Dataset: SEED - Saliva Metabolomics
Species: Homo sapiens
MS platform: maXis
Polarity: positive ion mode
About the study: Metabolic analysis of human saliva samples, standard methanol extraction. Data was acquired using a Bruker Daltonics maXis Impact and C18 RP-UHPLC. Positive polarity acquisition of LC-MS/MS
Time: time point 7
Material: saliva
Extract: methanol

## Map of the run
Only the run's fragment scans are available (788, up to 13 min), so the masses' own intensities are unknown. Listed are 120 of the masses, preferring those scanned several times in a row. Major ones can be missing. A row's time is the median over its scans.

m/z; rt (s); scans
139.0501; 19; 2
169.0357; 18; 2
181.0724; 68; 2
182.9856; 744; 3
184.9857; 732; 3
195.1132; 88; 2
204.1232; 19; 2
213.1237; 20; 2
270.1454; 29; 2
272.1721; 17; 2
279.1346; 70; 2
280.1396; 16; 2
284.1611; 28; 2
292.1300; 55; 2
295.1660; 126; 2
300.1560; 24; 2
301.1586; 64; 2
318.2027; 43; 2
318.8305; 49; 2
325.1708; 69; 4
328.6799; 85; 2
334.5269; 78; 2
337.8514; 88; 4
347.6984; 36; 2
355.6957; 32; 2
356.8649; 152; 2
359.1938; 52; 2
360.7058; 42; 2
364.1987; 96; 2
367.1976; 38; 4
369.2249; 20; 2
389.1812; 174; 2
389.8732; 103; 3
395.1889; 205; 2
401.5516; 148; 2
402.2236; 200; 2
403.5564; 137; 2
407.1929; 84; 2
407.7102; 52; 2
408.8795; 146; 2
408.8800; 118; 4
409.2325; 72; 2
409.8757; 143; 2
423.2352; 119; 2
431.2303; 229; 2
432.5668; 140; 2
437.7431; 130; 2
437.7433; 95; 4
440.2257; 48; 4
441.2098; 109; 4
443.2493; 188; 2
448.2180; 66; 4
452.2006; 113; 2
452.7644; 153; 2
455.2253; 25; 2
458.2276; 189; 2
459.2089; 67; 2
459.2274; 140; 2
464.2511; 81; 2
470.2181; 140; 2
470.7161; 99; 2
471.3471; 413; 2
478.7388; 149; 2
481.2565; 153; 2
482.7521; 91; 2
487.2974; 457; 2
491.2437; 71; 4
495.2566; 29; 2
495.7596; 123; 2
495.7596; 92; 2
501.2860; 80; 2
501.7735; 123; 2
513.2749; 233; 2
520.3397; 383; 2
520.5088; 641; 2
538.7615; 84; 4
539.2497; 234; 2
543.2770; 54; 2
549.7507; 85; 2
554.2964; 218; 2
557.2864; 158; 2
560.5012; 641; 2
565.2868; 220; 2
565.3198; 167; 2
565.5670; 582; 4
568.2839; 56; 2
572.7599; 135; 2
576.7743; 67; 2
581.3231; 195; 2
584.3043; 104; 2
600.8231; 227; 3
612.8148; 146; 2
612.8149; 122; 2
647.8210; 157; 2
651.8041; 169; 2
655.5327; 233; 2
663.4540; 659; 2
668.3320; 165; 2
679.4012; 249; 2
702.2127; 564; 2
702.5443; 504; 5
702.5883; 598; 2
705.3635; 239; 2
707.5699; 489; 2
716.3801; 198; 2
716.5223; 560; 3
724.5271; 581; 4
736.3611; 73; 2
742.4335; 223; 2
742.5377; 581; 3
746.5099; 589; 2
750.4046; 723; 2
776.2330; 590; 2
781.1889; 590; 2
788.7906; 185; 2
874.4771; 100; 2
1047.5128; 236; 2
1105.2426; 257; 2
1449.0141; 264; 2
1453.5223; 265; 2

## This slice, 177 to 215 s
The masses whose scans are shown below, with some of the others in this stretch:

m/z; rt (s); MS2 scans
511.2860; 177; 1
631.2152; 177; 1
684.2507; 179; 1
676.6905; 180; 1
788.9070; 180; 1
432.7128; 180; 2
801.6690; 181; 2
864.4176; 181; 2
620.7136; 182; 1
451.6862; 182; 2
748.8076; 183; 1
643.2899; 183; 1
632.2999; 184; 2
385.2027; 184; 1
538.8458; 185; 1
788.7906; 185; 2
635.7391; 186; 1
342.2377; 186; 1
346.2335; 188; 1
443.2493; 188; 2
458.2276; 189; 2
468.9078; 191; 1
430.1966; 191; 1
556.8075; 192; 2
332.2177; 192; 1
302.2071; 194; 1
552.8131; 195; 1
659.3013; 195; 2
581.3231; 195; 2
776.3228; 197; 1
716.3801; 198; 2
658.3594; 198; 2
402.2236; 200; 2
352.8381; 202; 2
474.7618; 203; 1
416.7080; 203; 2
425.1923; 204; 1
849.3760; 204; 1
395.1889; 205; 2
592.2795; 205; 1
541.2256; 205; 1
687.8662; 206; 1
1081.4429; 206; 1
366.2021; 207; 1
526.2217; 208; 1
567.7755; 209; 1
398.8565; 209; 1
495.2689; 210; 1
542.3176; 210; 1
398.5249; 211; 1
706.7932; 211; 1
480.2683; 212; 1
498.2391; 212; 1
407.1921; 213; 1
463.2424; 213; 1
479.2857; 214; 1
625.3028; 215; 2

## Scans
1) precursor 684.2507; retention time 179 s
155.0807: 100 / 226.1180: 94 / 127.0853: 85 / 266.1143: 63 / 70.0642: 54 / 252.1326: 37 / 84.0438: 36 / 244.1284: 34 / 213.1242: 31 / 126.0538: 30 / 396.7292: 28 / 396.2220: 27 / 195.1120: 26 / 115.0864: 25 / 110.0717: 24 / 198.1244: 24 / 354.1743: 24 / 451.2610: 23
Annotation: Small ions: 115.0864 C5H11N2O+, 84.0438 C4H6NO+, 70.0642 C4H8N+. Possible markers: 84.0438 (glutamate or glutamine fragment), 70.0642 (proline immonium).

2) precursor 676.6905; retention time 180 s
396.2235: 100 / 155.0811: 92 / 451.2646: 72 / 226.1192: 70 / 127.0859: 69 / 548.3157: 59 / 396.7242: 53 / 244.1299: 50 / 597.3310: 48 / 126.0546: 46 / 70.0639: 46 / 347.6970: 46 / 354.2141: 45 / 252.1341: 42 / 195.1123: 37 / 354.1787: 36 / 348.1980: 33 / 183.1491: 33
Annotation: Unknown.

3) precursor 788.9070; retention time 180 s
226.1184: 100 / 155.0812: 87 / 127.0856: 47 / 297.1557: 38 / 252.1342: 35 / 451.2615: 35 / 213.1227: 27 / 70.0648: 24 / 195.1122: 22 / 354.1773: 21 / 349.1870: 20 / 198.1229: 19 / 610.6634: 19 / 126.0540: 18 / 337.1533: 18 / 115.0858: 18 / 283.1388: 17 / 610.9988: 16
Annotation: Small ions: 115.0858 C5H11N2O+, 70.0648 C4H8N+. Possible markers: 70.0648 (proline immonium).

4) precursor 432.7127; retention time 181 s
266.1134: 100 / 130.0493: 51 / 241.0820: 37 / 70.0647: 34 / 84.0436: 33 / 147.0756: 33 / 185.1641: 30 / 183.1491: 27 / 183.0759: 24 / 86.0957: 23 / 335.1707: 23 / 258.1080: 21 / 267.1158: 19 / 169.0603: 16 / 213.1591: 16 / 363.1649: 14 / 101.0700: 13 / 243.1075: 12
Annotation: Small ions: 169.0603 C7H9N2O3+, 147.0756 C5H11N2O3+, 130.0493 C5H8NO3+, 86.0957 C5H12N+, 84.0436 C4H6NO+, 70.0647 C4H8N+. Possible markers: 86.0957 (leucine or isoleucine immonium), 84.0436 (glutamate or glutamine fragment), 70.0647 (proline immonium).

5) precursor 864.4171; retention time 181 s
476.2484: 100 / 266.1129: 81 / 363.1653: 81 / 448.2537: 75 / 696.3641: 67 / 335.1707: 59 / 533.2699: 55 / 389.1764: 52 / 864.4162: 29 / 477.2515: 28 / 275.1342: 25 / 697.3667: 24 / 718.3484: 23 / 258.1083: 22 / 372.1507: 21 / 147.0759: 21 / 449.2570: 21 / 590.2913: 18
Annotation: Best ion formula, uncertain: C37H58N11O13+.
Peak formulas, by exact mass:
- 147.0759: C5H11N2O3+
- 258.1083: C10H16N3O5+
- 266.1129: C12H16N3O4+
- 275.1342: C10H19N4O5+
- 864.4162: C37H58N11O13+ (precursor)
Candidates for C37H57N11O13 [M+H]+, with the chance of each:
- CCC(C)C(NC(=O)C1CCCN1C(=O)C1CCCN1C(=O)CNC(=O)C1CCC(=O)N1)C(=O)NCC(=O)NCC(=O)NC(CCC(N)=O)C(=O)NC(CCC(N)=O)C(=O)O (in silico) 0.07
- CC(C)CC(NC(=O)C1CCCN1C(=O)C1CCCN1C(=O)CNC(=O)C1CCC(=O)N1)C(=O)NCC(=O)NCC(=O)NC(CCC(N)=O)C(=O)NC(CCC(N)=O)C(=O)O (in silico) 0.03
- other 0.90

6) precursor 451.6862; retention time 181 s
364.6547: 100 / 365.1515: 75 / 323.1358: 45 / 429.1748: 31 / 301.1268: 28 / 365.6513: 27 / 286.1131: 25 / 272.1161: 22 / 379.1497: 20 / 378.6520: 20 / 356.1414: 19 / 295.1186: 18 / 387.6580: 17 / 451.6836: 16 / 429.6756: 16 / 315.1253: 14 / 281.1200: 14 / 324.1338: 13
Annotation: Unassigned.

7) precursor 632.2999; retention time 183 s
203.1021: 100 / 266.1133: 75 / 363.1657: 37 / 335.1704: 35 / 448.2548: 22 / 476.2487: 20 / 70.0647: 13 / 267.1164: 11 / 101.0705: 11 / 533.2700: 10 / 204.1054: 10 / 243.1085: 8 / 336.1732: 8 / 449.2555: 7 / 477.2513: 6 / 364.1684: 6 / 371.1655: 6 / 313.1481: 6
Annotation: Small ions: 101.0705 C4H9N2O+, 70.0647 C4H8N+.

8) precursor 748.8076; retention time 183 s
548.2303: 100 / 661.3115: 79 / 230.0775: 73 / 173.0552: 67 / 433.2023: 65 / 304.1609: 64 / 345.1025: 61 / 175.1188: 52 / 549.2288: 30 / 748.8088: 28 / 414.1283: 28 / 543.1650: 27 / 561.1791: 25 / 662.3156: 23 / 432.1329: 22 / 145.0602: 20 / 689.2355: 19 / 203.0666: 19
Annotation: Small ions: 173.0552 C6H9N2O4+, 145.0602 C5H9N2O3+.

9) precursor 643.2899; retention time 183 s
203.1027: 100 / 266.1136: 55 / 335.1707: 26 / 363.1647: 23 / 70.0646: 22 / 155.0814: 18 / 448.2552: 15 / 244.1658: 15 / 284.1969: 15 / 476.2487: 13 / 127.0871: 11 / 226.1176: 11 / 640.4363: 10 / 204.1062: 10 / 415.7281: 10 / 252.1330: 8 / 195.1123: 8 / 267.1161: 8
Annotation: Small ions: 127.0871 C6H11N2O+, 70.0646 C4H8N+. Possible markers: 70.0646 (proline immonium).

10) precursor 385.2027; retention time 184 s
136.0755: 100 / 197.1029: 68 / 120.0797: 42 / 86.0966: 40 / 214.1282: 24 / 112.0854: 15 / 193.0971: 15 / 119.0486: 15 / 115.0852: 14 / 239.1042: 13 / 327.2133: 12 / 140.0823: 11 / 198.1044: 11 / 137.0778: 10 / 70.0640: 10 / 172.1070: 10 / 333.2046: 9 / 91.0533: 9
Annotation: Small ions: 86.0966 C5H12N+. Possible markers: 86.0966 (leucine or isoleucine immonium).

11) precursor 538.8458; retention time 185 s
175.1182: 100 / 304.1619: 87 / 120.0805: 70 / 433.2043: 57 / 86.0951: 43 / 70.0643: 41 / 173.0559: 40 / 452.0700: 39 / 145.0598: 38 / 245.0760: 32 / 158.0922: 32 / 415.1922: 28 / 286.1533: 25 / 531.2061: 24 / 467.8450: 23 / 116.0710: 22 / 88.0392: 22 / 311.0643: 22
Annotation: Small ions: 158.0922 C6H12N3O2+, 120.0805 C8H10N+, 116.0710 C5H10NO2+, 88.0392 C3H6NO2+, 70.0643 C4H8N+. Possible markers: 120.0805 (phenylalanine immonium), 70.0643 (proline immonium).

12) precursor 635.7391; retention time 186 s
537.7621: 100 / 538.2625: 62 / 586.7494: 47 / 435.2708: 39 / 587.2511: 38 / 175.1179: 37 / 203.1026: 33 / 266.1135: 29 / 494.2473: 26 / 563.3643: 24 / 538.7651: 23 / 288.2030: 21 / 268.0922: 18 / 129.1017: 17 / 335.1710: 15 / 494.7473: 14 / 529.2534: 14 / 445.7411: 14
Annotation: Mass differences fit H3PO4 to 537.7621.

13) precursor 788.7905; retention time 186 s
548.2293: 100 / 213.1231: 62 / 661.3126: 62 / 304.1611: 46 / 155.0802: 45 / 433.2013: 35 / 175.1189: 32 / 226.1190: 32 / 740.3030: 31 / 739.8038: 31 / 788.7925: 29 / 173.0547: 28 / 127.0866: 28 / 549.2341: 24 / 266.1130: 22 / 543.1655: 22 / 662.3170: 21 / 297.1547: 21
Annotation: Unassigned.

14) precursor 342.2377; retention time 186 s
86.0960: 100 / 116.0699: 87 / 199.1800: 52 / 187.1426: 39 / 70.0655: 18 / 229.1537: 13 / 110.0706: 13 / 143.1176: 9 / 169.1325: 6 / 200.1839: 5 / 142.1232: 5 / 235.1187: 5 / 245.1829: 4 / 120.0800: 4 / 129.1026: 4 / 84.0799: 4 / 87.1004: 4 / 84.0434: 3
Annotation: Tentatively Ile-Ile-Pro, CCC(C)C(N)C(=O)NC(C(=O)N1CCCC1C(=O)O)C(C)CC or a related isomer (C17H31N3O4, [M+H]+). Class: Carboxylic acids and derivatives.
Peak formulas, by exact mass:
- 70.0655: C4H8N+
- 86.0960: C5H12N+
- 110.0706: C5H8N3+
- 116.0699: C5H10NO2+
- 120.0800: C8H10N+
- 142.1232: C8H16NO+
- 143.1176: C7H15N2O+
- 199.1800: C11H23N2O+
- 229.1537: C11H21N2O3+
Candidates for C17H31N3O4 [M+H]+, with the chance of each:
- Ile-Ile-Pro, CCC(C)C(N)C(=O)NC(C(=O)N1CCCC1C(=O)O)C(C)CC 0.24
- Ile-Leu-Pro, CCC(C)C(N)C(=O)NC(CC(C)C)C(=O)N1CCCC1C(=O)O 0.08
- Leu-Ile-Pro, CCC(C)C(NC(=O)C(N)CC(C)C)C(=O)N1CCCC1C(=O)O 0.05
- Leu-Leu-Pro, CC(C)CC(N)C(=O)NC(CC(C)C)C(=O)N1CCCC1C(=O)O 0.05
- other 0.58

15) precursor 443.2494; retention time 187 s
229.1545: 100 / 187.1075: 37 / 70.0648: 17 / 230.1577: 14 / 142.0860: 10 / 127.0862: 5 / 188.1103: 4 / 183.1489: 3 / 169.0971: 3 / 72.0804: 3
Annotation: C20H35N4O7+; most likely C20H34N4O7 as [M+H]+. No structure assigned.
Peak formulas, by exact mass:
- 70.0648: C4H8N+
- 127.0862: C6H11N2O+
- 142.0860: C7H12NO2+
- 187.1075: C8H15N2O3+
- 229.1545: C11H21N2O3+
Candidates for C20H34N4O7 [M+H]+, with the chance of each:
- CC(C)CC(NC(=O)C1CCCN1C(=O)C(NC(=O)C(N)CC(=O)O)C(C)C)C(=O)O (in silico) 0.07
- CCC(C)C(NC(=O)C1CCCN1C(=O)C(NC(=O)C(N)CC(=O)O)C(C)C)C(=O)O (in silico) 0.04
- other 0.89

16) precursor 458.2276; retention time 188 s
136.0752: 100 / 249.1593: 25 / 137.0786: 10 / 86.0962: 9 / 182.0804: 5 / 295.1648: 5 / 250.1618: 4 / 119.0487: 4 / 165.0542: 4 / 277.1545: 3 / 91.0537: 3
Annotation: C24H32N3O6+; most likely C24H31N3O6 as [M+H]+. No structure assigned. Class: Polypeptides.
Peak formulas, by exact mass:
- 86.0962: C5H12N+
- 136.0752: C8H10NO+
- 182.0804: C9H12NO3+
- 249.1593: C14H21N2O2+
- 295.1648: C15H23N2O4+
Candidates for C24H31N3O6 [M+H]+, with the chance of each:
- Tyr-Leu-Tyr, CC(C)CC(NC(=O)C(N)Cc1ccc(O)cc1)C(=O)NC(Cc1ccc(O)cc1)C(=O)O 0.45
- other 0.55

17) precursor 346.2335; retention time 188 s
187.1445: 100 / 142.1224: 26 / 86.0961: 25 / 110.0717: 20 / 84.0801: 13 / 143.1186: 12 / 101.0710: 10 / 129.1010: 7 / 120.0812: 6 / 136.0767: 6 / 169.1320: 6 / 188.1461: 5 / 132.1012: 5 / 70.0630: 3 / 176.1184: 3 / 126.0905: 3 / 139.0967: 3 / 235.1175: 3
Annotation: C16H32N3O5+; most likely C16H31N3O5 as [M+H]+. No structure assigned. Class: Polypeptides.
Peak formulas, by exact mass:
- 84.0801: C5H10N+
- 86.0961: C5H12N+
- 101.0710: C4H9N2O+
- 110.0717: C5H8N3+
- 120.0812: C8H10N+
- 132.1012: C6H14NO2+
- 136.0767: C8H10NO+
- 142.1224: C8H16NO+
- 143.1186: C7H15N2O+
- 187.1445: C9H19N2O2+
Candidates for C16H31N3O5 [M+H]+, with the chance of each:
- Thr-Ile-Leu, CCC(C)C(NC(=O)C(N)C(C)O)C(=O)NC(CC(C)C)C(=O)O 0.10
- Thr-Ile-Ile, CCC(C)C(NC(=O)C(NC(=O)C(N)C(C)O)C(C)CC)C(=O)O 0.08
- Thr-Leu-Ile, CCC(C)C(NC(=O)C(CC(C)C)NC(=O)C(N)C(C)O)C(=O)O 0.05
- Thr-Leu-Leu, CC(C)CC(NC(=O)C(CC(C)C)NC(=O)C(N)C(C)O)C(=O)O 0.04
- other 0.73

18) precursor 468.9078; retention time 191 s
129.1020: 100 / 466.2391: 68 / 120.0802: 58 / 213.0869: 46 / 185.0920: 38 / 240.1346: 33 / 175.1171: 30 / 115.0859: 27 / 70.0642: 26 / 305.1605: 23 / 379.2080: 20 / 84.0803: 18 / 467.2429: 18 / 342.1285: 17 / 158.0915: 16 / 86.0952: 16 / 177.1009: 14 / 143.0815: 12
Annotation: Small ions: 158.0915 C6H12N3O2+, 143.0815 C6H11N2O2+, 120.0802 C8H10N+, 115.0859 C5H11N2O+, 84.0803 C5H10N+, 70.0642 C4H8N+. Possible markers: 120.0802 (phenylalanine immonium), 84.0803 (lysine or pipecolate immonium), 70.0642 (proline immonium).

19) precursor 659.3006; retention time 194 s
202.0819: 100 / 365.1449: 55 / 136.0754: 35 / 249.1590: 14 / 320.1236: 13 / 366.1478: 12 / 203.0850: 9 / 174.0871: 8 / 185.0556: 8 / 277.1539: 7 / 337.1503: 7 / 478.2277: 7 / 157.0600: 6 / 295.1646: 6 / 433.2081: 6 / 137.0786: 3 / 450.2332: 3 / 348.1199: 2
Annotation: C31H43N6O10+; most likely C31H42N6O10 as [M+H]+. No structure assigned.
Peak formulas, by exact mass:
- 136.0754: C8H10NO+
- 157.0600: C6H9N2O3+
- 174.0871: C6H12N3O3+
- 185.0556: C7H9N2O4+
- 202.0819: C7H12N3O4+
- 249.1590: C14H21N2O2+
- 277.1539: C15H21N2O3+
- 295.1646: C15H23N2O4+
- 320.1236: C15H18N3O5+
Candidates for C31H42N6O10 [M+H]+, with the chance of each:
- CC(C)CC(NC(=O)C(Cc1ccc(O)cc1)NC(=O)C(CC(N)=O)NC(=O)C(N)CO)C(=O)NC(Cc1ccc(O)cc1)C(=O)O (in silico) 0.11
- other 0.89

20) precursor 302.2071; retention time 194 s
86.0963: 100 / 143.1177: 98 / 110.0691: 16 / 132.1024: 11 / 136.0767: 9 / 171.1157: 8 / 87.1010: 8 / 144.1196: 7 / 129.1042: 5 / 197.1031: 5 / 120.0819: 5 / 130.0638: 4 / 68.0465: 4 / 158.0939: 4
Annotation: C14H28N3O4+; most likely C14H27N3O4 as [M+H]+. No structure assigned.
Peak formulas, by exact mass:
- 86.0963: C5H12N+
- 132.1024: C6H14NO2+
- 136.0767: C8H10NO+
- 143.1177: C7H15N2O+
Candidates for C14H27N3O4 [M+H]+, with the chance of each:
- Gly-Ile-Ile, CCC(C)C(NC(=O)C(NC(=O)CN)C(C)CC)C(=O)O 0.17
- Gly-Leu-Ile, CCC(C)C(NC(=O)C(CC(C)C)NC(=O)CN)C(=O)O 0.05
- Gly-Ile-Leu, CCC(C)C(NC(=O)CN)C(=O)NC(CC(C)C)C(=O)O 0.04
- other 0.74

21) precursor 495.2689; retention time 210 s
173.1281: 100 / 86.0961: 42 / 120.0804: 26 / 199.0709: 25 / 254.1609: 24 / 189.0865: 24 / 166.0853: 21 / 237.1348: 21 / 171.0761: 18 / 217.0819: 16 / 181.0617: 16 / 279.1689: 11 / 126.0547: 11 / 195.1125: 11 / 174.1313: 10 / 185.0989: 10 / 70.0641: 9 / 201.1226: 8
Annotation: Small ions: 171.0761 C7H11N2O3+, 120.0804 C8H10N+, 86.0961 C5H12N+. Possible markers: 120.0804 (phenylalanine immonium), 86.0961 (leucine or isoleucine immonium).

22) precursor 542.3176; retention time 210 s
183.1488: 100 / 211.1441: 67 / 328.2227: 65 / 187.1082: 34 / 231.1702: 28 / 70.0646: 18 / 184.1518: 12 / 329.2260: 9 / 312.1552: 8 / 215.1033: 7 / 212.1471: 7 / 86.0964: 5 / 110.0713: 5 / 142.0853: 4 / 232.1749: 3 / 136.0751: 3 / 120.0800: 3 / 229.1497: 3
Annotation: C25H44N5O8+; most likely C25H43N5O8 as [M+H]+. No structure assigned. Class: Polypeptides.
Peak formulas, by exact mass:
- 70.0646: C4H8N+
- 86.0964: C5H12N+
- 110.0713: C5H8N3+
- 183.1488: C10H19N2O+
- 187.1082: C8H15N2O3+
- 211.1441: C11H19N2O2+
- 215.1033: C9H15N2O4+
- 231.1702: C11H23N2O3+
- 312.1552: C14H22N3O5+
- 328.2227: C16H30N3O4+
Candidates for C25H43N5O8 [M+H]+, with the chance of each:
- CC(C)CC(NC(=O)C1CCCN1C(=O)C(NC(=O)C(N)CC(=O)O)C(C)C)C(=O)NC(C(=O)O)C(C)C (in silico) 0.14
- CCC(C)C(NC(=O)C1CCCN1C(=O)C(NC(=O)C(N)CC(=O)O)C(C)C)C(=O)NC(C(=O)O)C(C)C (in silico) 0.06
- other 0.80

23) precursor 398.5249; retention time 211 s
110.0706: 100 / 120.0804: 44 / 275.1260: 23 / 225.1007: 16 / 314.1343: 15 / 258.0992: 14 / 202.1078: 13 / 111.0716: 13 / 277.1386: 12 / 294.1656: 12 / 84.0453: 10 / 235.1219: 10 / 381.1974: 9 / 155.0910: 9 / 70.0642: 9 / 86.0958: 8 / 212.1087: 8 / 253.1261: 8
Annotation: Small ions: 120.0804 C8H10N+, 110.0706 C5H8N3+, 86.0958 C5H12N+, 84.0453 C4H6NO+, 70.0642 C4H8N+. Possible markers: 120.0804 (phenylalanine immonium), 110.0706 (histidine immonium).

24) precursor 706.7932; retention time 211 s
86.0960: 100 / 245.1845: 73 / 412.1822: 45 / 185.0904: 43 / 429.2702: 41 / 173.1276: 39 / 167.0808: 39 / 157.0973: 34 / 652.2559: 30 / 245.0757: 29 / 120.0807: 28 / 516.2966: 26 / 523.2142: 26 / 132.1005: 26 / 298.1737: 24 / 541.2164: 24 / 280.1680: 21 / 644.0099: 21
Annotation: Small ions: 120.0807 C8H10N+, 86.0960 C5H12N+. Possible markers: 120.0807 (phenylalanine immonium), 86.0960 (leucine or isoleucine immonium).

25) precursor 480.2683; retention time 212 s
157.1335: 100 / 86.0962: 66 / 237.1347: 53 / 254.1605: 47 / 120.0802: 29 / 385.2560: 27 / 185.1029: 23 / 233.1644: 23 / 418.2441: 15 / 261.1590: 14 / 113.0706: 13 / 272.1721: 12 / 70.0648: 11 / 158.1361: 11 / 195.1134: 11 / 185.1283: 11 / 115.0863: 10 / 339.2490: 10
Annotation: Mass differences fit C2H8NO4P to 339.2490. Small ions: 120.0802 C8H10N+, 115.0863 C5H11N2O+, 113.0706 C5H9N2O+, 86.0962 C5H12N+, 70.0648 C4H8N+. Possible markers: 120.0802 (phenylalanine immonium), 86.0962 (leucine or isoleucine immonium).

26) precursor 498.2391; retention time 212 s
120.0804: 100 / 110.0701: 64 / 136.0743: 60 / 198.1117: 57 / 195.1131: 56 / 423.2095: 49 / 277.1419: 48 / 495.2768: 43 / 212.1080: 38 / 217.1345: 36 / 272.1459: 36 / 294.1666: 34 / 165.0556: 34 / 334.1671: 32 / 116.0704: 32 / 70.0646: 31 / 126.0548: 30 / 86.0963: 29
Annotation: Small ions: 120.0804 C8H10N+, 116.0704 C5H10NO2+, 86.0963 C5H12N+, 70.0646 C4H8N+. Possible markers: 120.0804 (phenylalanine immonium), 86.0963 (leucine or isoleucine immonium), 70.0646 (proline immonium).

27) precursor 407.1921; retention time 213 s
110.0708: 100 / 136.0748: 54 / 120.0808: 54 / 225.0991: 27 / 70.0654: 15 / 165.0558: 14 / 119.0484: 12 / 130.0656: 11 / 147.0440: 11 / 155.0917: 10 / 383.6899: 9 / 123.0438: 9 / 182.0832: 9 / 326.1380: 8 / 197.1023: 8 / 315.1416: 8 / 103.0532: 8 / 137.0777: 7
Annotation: Small ions: 130.0656 C9H8N+, 120.0808 C8H10N+, 110.0708 C5H8N3+, 70.0654 C4H8N+. Possible markers: 120.0808 (phenylalanine immonium), 110.0708 (histidine immonium).

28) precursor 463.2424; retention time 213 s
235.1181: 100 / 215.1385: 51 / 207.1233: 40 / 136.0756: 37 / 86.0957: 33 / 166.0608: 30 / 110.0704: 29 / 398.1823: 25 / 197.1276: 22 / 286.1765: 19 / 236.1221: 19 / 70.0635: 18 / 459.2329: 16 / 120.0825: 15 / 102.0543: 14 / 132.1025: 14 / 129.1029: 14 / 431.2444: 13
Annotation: Small ions: 132.1025 C6H14NO2+, 129.1029 C6H13N2O+, 110.0704 C5H8N3+, 102.0543 C4H8NO2+, 86.0957 C5H12N+. Possible markers: 110.0704 (histidine immonium), 86.0957 (leucine or isoleucine immonium).

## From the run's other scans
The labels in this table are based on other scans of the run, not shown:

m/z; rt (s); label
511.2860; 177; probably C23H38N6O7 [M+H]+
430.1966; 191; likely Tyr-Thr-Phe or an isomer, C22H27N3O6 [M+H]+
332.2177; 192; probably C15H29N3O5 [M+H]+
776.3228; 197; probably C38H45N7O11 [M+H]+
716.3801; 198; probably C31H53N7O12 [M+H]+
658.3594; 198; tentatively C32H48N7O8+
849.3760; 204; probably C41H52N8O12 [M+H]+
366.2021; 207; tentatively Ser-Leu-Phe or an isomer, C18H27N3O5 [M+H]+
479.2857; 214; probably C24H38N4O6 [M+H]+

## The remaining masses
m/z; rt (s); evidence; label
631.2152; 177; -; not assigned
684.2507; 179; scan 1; not assigned
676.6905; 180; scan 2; not assigned
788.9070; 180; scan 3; not assigned
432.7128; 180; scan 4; not assigned
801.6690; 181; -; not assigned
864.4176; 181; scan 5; tentatively C37H58N11O13+
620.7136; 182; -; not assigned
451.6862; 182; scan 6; not assigned
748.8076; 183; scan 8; not assigned
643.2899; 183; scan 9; not assigned
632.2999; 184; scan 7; not assigned
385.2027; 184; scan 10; not assigned
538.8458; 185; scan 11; not assigned
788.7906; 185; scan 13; not assigned
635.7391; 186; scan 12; not assigned
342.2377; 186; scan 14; tentatively Ile-Ile-Pro or an isomer, C17H31N3O4 [M+H]+
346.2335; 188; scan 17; probably C16H31N3O5 [M+H]+
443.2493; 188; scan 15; probably C20H34N4O7 [M+H]+
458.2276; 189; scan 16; probably C24H31N3O6 [M+H]+
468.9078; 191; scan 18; not assigned
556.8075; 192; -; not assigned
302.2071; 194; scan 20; probably C14H27N3O4 [M+H]+
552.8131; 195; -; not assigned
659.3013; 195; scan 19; probably C31H42N6O10 [M+H]+
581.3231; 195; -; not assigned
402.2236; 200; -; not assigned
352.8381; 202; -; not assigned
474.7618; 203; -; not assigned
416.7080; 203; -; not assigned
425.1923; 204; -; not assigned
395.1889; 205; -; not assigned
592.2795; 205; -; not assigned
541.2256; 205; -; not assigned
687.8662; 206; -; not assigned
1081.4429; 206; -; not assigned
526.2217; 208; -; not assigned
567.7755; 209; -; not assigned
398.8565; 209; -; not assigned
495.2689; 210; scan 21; not assigned
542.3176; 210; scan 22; probably C25H43N5O8 [M+H]+
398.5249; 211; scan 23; not assigned
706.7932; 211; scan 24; not assigned
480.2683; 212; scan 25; not assigned
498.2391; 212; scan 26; not assigned
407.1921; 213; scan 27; not assigned
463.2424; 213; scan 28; not assigned
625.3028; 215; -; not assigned